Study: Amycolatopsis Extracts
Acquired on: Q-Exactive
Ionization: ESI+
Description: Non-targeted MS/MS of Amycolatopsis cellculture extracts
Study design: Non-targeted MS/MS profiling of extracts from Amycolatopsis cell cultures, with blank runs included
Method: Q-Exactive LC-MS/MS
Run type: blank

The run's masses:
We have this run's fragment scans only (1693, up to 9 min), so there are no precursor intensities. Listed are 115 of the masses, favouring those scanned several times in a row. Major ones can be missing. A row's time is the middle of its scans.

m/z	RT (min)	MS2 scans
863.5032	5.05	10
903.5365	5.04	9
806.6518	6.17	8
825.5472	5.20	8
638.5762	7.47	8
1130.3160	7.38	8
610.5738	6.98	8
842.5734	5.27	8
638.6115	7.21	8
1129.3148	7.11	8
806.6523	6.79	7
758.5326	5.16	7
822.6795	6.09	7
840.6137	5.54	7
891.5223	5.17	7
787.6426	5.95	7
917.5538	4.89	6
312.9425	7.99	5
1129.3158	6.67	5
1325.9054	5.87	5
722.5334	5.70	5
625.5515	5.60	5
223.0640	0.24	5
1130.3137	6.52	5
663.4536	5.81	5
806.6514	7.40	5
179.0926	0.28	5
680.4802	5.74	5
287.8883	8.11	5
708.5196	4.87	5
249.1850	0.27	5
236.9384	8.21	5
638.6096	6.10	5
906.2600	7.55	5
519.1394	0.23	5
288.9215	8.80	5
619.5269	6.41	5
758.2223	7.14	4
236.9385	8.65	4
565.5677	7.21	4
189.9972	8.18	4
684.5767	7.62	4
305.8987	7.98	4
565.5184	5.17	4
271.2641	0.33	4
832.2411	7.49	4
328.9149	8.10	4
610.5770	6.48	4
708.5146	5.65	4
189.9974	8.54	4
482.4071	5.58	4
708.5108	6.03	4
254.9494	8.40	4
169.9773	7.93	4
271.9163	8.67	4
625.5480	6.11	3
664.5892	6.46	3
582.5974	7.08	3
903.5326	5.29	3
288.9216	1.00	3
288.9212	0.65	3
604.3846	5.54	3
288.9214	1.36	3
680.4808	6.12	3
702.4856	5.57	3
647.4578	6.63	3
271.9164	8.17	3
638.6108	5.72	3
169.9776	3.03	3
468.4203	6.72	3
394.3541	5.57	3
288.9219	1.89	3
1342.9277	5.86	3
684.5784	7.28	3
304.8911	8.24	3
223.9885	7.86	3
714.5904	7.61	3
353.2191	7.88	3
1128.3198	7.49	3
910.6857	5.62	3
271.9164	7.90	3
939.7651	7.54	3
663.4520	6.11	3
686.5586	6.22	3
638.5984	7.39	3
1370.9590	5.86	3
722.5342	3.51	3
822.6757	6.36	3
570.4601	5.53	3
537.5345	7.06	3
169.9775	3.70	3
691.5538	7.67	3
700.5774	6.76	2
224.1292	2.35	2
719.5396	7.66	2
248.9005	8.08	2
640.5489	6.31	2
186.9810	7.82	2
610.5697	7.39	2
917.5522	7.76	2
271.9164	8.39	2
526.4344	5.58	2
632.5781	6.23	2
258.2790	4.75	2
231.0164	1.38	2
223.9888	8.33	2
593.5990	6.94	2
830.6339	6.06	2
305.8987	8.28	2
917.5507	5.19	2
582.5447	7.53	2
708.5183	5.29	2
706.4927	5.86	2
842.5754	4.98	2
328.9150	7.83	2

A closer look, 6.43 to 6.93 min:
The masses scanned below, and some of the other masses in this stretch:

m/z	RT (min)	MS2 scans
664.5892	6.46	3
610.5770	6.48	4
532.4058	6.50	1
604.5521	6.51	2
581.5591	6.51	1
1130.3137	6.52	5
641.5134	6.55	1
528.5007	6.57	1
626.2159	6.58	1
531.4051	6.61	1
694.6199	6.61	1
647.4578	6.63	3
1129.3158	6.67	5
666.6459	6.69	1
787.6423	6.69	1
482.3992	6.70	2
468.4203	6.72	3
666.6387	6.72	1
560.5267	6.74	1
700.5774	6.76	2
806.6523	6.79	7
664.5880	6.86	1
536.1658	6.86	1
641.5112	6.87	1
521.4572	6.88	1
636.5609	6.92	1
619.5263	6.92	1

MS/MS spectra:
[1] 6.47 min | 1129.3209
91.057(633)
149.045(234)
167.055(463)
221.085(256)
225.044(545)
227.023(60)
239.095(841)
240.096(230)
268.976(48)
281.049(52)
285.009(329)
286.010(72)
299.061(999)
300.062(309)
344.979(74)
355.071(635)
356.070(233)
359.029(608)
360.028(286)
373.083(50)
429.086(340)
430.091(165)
Likely siloxane background ion.

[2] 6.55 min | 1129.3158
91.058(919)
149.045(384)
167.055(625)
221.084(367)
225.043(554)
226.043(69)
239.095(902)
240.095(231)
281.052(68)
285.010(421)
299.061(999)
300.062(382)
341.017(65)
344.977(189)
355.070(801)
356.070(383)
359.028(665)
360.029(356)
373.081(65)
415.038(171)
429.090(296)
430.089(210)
Likely siloxane background ion.

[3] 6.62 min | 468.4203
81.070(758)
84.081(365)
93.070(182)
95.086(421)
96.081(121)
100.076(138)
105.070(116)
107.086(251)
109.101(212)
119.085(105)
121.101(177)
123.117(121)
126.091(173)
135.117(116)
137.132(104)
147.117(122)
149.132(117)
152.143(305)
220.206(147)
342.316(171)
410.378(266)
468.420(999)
Likely formula C32H53NO ([M+H]+, ion C32H54NO+). Likely class: Prenol lipids.
Peak formulas, by exact mass:
  m/z 468.420 C32H54NO+ (precursor)
  m/z 410.378 C29H48N+ loss of C3H6O
  m/z 342.316 C24H40N+
  m/z 220.206 C15H26N+
  m/z 152.143 C10H18N+
  m/z 149.132 C11H17+
  m/z 147.117 C11H15+
  m/z 137.132 C10H17+
  m/z 135.117 C10H15+
  m/z 126.091 C7H12NO+
  m/z 123.117 C9H15+
  m/z 121.101 C9H13+
  m/z 119.085 C9H11+
  m/z 109.101 C8H13+
  m/z 107.086 C8H11+
  m/z 105.070 C8H9+
  m/z 100.076 C5H10NO+
  m/z 96.081 C6H10N+
  m/z 95.086 C7H11+
  m/z 93.070 C7H9+
  m/z 84.081 C5H10N+
  m/z 81.070 C6H9+

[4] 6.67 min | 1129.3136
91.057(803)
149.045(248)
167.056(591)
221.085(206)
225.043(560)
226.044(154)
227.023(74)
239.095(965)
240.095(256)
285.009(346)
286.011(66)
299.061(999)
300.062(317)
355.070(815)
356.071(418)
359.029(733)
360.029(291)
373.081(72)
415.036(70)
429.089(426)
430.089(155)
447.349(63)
Likely siloxane background ion.

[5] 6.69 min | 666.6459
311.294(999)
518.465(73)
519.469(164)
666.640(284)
[M]+ of C42H84NO4; a weak lead is dimethylbis[2-(octadecanoyloxy)ethyl]azanium, CCCCCCCCCCCCCCCCCC(=O)OCC[N+](C)(C)CCOC(=O)CCCCCCCCCCCCCCCCC or something close to it. Likely class: Fatty Acyls.
Peak formulas, by exact mass:
  m/z 666.640 C42H84NO4+ (precursor)
  m/z 311.294 C20H39O2+

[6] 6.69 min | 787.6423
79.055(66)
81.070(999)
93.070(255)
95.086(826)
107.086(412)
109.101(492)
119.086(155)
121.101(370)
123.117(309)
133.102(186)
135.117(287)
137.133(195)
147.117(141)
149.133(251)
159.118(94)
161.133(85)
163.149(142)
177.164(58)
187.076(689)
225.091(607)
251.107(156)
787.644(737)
Likely formula C56H82O2 ([M+H]+, ion C56H83O2+). Likely class: Prenol lipids.
Peak formulas, by exact mass:
  m/z 787.644 C56H83O2+ (precursor)
  m/z 251.107 C17H15O2+
  m/z 225.091 C15H13O2+
  m/z 187.076 C12H11O2+
  m/z 177.164 C13H21+
  m/z 163.149 C12H19+
  m/z 161.133 C12H17+
  m/z 159.118 C12H15+
  m/z 149.133 C11H17+
  m/z 147.117 C11H15+
  m/z 137.133 C10H17+
  m/z 135.117 C10H15+
  m/z 133.102 C10H13+
  m/z 123.117 C9H15+
  m/z 121.101 C9H13+
  m/z 119.086 C9H11+
  m/z 109.101 C8H13+
  m/z 107.086 C8H11+
  m/z 95.086 C7H11+
  m/z 93.070 C7H9+
  m/z 81.070 C6H9+
  m/z 79.055 C6H7+
Chance of each structure for C56H82O2 [M+H]+:
  16% beta-dihydromenaquinone-9, CC(C)=CCCC(C)=CCCC(C)=CCCC(C)=CCCC(C)=CCCC(C)=CCCC(C)=CCCC(C)CCCC(C)=CCC1=C(C)C(=O)c2ccccc2C1=O
  84% none of these

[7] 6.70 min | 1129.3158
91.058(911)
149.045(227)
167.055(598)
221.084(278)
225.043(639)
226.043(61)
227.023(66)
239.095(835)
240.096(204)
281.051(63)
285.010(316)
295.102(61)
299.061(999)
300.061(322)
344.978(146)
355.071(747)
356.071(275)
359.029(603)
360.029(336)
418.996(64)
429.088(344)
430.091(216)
Likely siloxane background ion.

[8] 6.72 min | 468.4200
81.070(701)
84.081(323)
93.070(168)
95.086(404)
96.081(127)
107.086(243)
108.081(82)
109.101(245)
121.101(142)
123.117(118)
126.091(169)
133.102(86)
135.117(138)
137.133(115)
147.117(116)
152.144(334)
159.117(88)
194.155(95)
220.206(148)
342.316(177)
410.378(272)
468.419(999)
Likely formula C32H53NO ([M+H]+, ion C32H54NO+). Likely class: Prenol lipids.
Peak formulas, by exact mass:
  m/z 468.419 C32H54NO+ (precursor)
  m/z 410.378 C29H48N+ loss of C3H6O
  m/z 342.316 C24H40N+
  m/z 220.206 C15H26N+
  m/z 194.155 C12H20NO+
  m/z 159.117 C12H15+
  m/z 152.144 C10H18N+
  m/z 147.117 C11H15+
  m/z 137.133 C10H17+
  m/z 135.117 C10H15+
  m/z 133.102 C10H13+
  m/z 126.091 C7H12NO+
  m/z 123.117 C9H15+
  m/z 121.101 C9H13+
  m/z 109.101 C8H13+
  m/z 108.081 C7H10N+
  m/z 107.086 C8H11+
  m/z 96.081 C6H10N+
  m/z 95.086 C7H11+
  m/z 93.070 C7H9+
  m/z 84.081 C5H10N+
  m/z 81.070 C6H9+

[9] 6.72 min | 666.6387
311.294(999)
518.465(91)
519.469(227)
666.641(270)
Tentative composition C42H84NO4+.
Peak formulas, by exact mass:
  m/z 666.641 C42H84NO4+ (precursor)
  m/z 311.294 C20H39O2+

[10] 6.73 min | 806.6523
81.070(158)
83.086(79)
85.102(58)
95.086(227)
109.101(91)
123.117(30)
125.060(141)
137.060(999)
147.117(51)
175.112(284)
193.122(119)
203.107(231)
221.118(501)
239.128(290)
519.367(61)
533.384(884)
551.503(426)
Likely formula C48H84O8 ([M+NH4]+, ion C48H88NO8+). Likely class: Glycerolipids.
Peak formulas, by exact mass:
  m/z 551.503 C35H67O4+
  m/z 533.384 C32H53O6+
  m/z 519.367 C31H51O6+
  m/z 239.128 C13H19O4+
  m/z 221.118 C13H17O3+
  m/z 203.107 C13H15O2+
  m/z 193.122 C12H17O2+
  m/z 175.112 C12H15O+
  m/z 147.117 C11H15+
  m/z 137.060 C8H9O2+
  m/z 125.060 C7H9O2+
  m/z 109.101 C8H13+
  m/z 95.086 C7H11+
  m/z 85.102 C6H13+
  m/z 83.086 C6H11+
  m/z 81.070 C6H9+

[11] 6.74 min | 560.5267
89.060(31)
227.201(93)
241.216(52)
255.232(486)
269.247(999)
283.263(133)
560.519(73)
Likely formula C33H66O5 ([M+NH4]+, ion C33H70NO5+). Likely class: Fatty Acyls.
Peak formulas, by exact mass:
  m/z 560.519 C33H70NO5+ (precursor)
  m/z 283.263 C18H35O2+
  m/z 269.247 C17H33O2+
  m/z 255.232 C16H31O2+
  m/z 241.216 C15H29O2+
  m/z 227.201 C14H27O2+

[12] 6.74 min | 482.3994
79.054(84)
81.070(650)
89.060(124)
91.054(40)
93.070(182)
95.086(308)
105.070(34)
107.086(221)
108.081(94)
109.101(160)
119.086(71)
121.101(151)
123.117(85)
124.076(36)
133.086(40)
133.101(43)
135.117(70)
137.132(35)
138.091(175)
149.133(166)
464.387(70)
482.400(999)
Likely formula C32H51NO2 ([M+H]+, ion C32H52NO2+).
Peak formulas, by exact mass:
  m/z 482.400 C32H52NO2+ (precursor)
  m/z 464.387 C32H50NO+ loss of H2O
  m/z 149.133 C11H17+
  m/z 138.091 C8H12NO+
  m/z 137.132 C10H17+
  m/z 135.117 C10H15+
  m/z 133.101 C10H13+
  m/z 124.076 C7H10NO+
  m/z 123.117 C9H15+
  m/z 121.101 C9H13+
  m/z 119.086 C9H11+
  m/z 109.101 C8H13+
  m/z 108.081 C7H10N+
  m/z 107.086 C8H11+
  m/z 105.070 C8H9+
  m/z 95.086 C7H11+
  m/z 93.070 C7H9+
  m/z 91.054 C7H7+
  m/z 81.070 C6H9+
  m/z 79.054 C6H7+

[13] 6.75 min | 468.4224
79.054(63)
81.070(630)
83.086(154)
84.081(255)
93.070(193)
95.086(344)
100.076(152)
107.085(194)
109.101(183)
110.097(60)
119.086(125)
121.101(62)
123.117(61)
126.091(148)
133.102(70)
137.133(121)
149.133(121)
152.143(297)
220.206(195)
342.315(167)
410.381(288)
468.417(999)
Likely formula C32H53NO ([M+H]+, ion C32H54NO+). Likely class: Prenol lipids.
Peak formulas, by exact mass:
  m/z 468.417 C32H54NO+ (precursor)
  m/z 410.381 C29H48N+ loss of C3H6O
  m/z 342.315 C24H40N+
  m/z 220.206 C15H26N+
  m/z 152.143 C10H18N+
  m/z 149.133 C11H17+
  m/z 137.133 C10H17+
  m/z 133.102 C10H13+
  m/z 126.091 C7H12NO+
  m/z 123.117 C9H15+
  m/z 121.101 C9H13+
  m/z 119.086 C9H11+
  m/z 110.097 C7H12N+
  m/z 109.101 C8H13+
  m/z 107.085 C8H11+
  m/z 100.076 C5H10NO+
  m/z 95.086 C7H11+
  m/z 93.070 C7H9+
  m/z 84.081 C5H10N+
  m/z 83.086 C6H11+
  m/z 81.070 C6H9+
  m/z 79.054 C6H7+

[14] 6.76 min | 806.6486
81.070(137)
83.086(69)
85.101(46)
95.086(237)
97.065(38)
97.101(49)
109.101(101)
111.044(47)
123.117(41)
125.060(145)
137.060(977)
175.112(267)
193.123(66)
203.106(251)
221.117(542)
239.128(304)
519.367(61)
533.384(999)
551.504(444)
Likely formula C48H84O8 ([M+NH4]+, ion C48H88NO8+). Likely class: Glycerolipids.
Peak formulas, by exact mass:
  m/z 551.504 C35H67O4+
  m/z 533.384 C32H53O6+
  m/z 519.367 C31H51O6+
  m/z 239.128 C13H19O4+
  m/z 221.117 C13H17O3+
  m/z 203.106 C13H15O2+
  m/z 193.123 C12H17O2+
  m/z 175.112 C12H15O+
  m/z 137.060 C8H9O2+
  m/z 125.060 C7H9O2+
  m/z 123.117 C9H15+
  m/z 111.044 C6H7O2+
  m/z 109.101 C8H13+
  m/z 97.101 C7H13+
  m/z 95.086 C7H11+
  m/z 85.101 C6H13+
  m/z 83.086 C6H11+
  m/z 81.070 C6H9+

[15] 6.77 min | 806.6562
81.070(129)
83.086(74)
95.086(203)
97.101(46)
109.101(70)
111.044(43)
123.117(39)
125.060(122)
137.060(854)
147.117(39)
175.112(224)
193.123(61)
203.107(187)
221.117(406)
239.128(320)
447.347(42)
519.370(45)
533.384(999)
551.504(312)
Likely formula C48H84O8 ([M+NH4]+, ion C48H88NO8+). Likely class: Glycerolipids.
Peak formulas, by exact mass:
  m/z 551.504 C35H67O4+
  m/z 533.384 C32H53O6+
  m/z 519.370 C31H51O6+
  m/z 447.347 C28H47O4+
  m/z 239.128 C13H19O4+
  m/z 221.117 C13H17O3+
  m/z 203.107 C13H15O2+
  m/z 193.123 C12H17O2+
  m/z 175.112 C12H15O+
  m/z 137.060 C8H9O2+
  m/z 125.060 C7H9O2+
  m/z 111.044 C6H7O2+
  m/z 109.101 C8H13+
  m/z 97.101 C7H13+
  m/z 95.086 C7H11+
  m/z 83.086 C6H11+
  m/z 81.070 C6H9+

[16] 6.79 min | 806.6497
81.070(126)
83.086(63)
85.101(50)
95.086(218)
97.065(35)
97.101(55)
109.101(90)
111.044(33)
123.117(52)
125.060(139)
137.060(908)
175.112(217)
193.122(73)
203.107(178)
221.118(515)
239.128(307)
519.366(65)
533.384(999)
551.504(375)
Likely formula C48H84O8 ([M+NH4]+, ion C48H88NO8+). Likely class: Glycerolipids.
Peak formulas, by exact mass:
  m/z 551.504 C35H67O4+
  m/z 533.384 C32H53O6+
  m/z 519.366 C31H51O6+
  m/z 239.128 C13H19O4+
  m/z 221.118 C13H17O3+
  m/z 203.107 C13H15O2+
  m/z 193.122 C12H17O2+
  m/z 175.112 C12H15O+
  m/z 137.060 C8H9O2+
  m/z 125.060 C7H9O2+
  m/z 123.117 C9H15+
  m/z 109.101 C8H13+
  m/z 97.101 C7H13+
  m/z 95.086 C7H11+
  m/z 85.101 C6H13+
  m/z 83.086 C6H11+
  m/z 81.070 C6H9+

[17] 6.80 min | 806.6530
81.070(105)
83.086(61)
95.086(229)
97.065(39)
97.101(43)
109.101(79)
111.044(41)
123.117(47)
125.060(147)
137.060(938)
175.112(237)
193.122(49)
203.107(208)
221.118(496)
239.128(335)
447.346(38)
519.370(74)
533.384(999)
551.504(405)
Likely formula C48H84O8 ([M+NH4]+, ion C48H88NO8+). Likely class: Glycerolipids.
Peak formulas, by exact mass:
  m/z 551.504 C35H67O4+
  m/z 533.384 C32H53O6+
  m/z 519.370 C31H51O6+
  m/z 239.128 C13H19O4+
  m/z 221.118 C13H17O3+
  m/z 203.107 C13H15O2+
  m/z 193.122 C12H17O2+
  m/z 175.112 C12H15O+
  m/z 137.060 C8H9O2+
  m/z 125.060 C7H9O2+
  m/z 123.117 C9H15+
  m/z 111.044 C6H7O2+
  m/z 109.101 C8H13+
  m/z 97.101 C7H13+
  m/z 95.086 C7H11+
  m/z 83.086 C6H11+
  m/z 81.070 C6H9+

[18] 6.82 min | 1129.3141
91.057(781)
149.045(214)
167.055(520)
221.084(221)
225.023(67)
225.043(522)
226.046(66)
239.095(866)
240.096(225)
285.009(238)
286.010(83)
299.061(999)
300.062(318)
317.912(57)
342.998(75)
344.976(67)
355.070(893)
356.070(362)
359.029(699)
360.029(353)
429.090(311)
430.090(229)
Likely siloxane background ion.

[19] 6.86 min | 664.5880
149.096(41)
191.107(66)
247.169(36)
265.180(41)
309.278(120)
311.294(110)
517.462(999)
Ranked ion formulas (unconfirmed): C41H78NO5+, score 0.49. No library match.

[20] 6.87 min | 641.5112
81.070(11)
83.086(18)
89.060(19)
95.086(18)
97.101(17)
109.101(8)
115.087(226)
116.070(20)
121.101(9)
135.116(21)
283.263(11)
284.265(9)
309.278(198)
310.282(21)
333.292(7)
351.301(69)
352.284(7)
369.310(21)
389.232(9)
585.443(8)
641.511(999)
Likely formula C39H70O5 ([M+Na]+, ion C39H70NaO5+). This ion alone may not settle the call.
Peak formulas, by exact mass:
  m/z 641.511 C39H70NaO5+ (precursor)
  m/z 389.232 C21H34NaO5+
  m/z 369.310 C24H42NaO+
  m/z 283.263 C18H35O2+
  m/z 121.101 C9H13+
  m/z 97.101 C7H13+
  m/z 95.086 C7H11+
  m/z 83.086 C6H11+
  m/z 81.070 C6H9+

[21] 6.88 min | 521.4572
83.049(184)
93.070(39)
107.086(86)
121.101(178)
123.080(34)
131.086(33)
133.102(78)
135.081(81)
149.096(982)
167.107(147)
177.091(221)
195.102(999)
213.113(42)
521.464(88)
Tentative composition C33H61O4+.
Peak formulas, by exact mass:
  m/z 213.113 C11H17O4+
  m/z 195.102 C11H15O3+
  m/z 177.091 C11H13O2+
  m/z 167.107 C10H15O2+
  m/z 149.096 C10H13O+
  m/z 135.081 C9H11O+
  m/z 133.102 C10H13+
  m/z 121.101 C9H13+
  m/z 107.086 C8H11+
  m/z 83.049 C5H7O+

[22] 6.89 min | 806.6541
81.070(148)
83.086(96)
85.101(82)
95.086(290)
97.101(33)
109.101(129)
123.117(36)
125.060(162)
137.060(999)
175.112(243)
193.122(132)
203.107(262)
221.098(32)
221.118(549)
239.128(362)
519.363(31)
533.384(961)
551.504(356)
Likely formula C48H84O8 ([M+NH4]+, ion C48H88NO8+). Likely class: Glycerolipids.
Peak formulas, by exact mass:
  m/z 551.504 C35H67O4+
  m/z 533.384 C32H53O6+
  m/z 239.128 C13H19O4+
  m/z 221.118 C13H17O3+
  m/z 203.107 C13H15O2+
  m/z 193.122 C12H17O2+
  m/z 175.112 C12H15O+
  m/z 137.060 C8H9O2+
  m/z 125.060 C7H9O2+
  m/z 109.101 C8H13+
  m/z 95.086 C7H11+
  m/z 85.101 C6H13+
  m/z 83.086 C6H11+
  m/z 81.070 C6H9+

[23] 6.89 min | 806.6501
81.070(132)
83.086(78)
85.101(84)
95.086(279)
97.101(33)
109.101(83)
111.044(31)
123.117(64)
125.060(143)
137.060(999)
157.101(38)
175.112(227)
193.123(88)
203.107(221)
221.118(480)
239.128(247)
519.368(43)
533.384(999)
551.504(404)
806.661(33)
Likely formula C48H84O8 ([M+NH4]+, ion C48H88NO8+). Likely class: Glycerolipids.
Peak formulas, by exact mass:
  m/z 551.504 C35H67O4+
  m/z 533.384 C32H53O6+
  m/z 519.368 C31H51O6+
  m/z 239.128 C13H19O4+
  m/z 221.118 C13H17O3+
  m/z 203.107 C13H15O2+
  m/z 193.123 C12H17O2+
  m/z 175.112 C12H15O+
  m/z 137.060 C8H9O2+
  m/z 125.060 C7H9O2+
  m/z 123.117 C9H15+
  m/z 109.101 C8H13+
  m/z 95.086 C7H11+
  m/z 85.101 C6H13+
  m/z 83.086 C6H11+
  m/z 81.070 C6H9+

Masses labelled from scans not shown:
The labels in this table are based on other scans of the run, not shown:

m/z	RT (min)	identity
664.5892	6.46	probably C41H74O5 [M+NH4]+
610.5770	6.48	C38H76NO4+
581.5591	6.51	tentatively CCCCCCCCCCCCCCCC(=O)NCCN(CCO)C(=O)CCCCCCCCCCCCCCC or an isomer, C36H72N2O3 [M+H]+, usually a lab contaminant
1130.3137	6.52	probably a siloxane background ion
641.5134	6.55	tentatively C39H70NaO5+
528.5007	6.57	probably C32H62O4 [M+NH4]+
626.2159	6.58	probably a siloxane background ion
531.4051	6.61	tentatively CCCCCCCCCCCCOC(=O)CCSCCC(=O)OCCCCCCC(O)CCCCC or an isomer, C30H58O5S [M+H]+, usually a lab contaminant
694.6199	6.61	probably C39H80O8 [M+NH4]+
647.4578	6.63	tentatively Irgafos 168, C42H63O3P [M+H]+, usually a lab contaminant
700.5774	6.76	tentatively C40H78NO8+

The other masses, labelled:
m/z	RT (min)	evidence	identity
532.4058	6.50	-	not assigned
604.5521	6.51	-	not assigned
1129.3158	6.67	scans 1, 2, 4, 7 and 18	probably a siloxane background ion
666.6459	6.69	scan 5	tentatively dimethylbis[2-(octadecanoyloxy)ethyl]azanium or an isomer, C42H84NO4 [M]+, usually a lab contaminant
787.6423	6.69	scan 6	probably C56H82O2 [M+H]+
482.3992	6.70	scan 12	probably C32H51NO2 [M+H]+
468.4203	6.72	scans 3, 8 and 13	probably C32H53NO [M+H]+
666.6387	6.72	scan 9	tentatively C42H84NO4+
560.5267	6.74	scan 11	probably C33H66O5 [M+NH4]+
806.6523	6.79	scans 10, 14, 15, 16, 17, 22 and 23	probably C48H84O8 [M+NH4]+
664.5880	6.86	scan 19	not assigned
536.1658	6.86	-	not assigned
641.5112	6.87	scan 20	probably C39H70O5 [M+Na]+
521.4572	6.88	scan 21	tentatively C33H61O4+
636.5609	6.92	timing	probably [M+NH4]+ of the molecule that gives 641.5112 (C39H70O5)
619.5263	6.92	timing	probably [M+H]+ of the molecule that gives 641.5112 (C39H70O5)

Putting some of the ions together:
- At 6.87 min, 3 masses probably come from one molecule, C39H70O5: 641.5112 [M+Na]+, 619.5263 [M+H]+ and 636.5609 [M+NH4]+.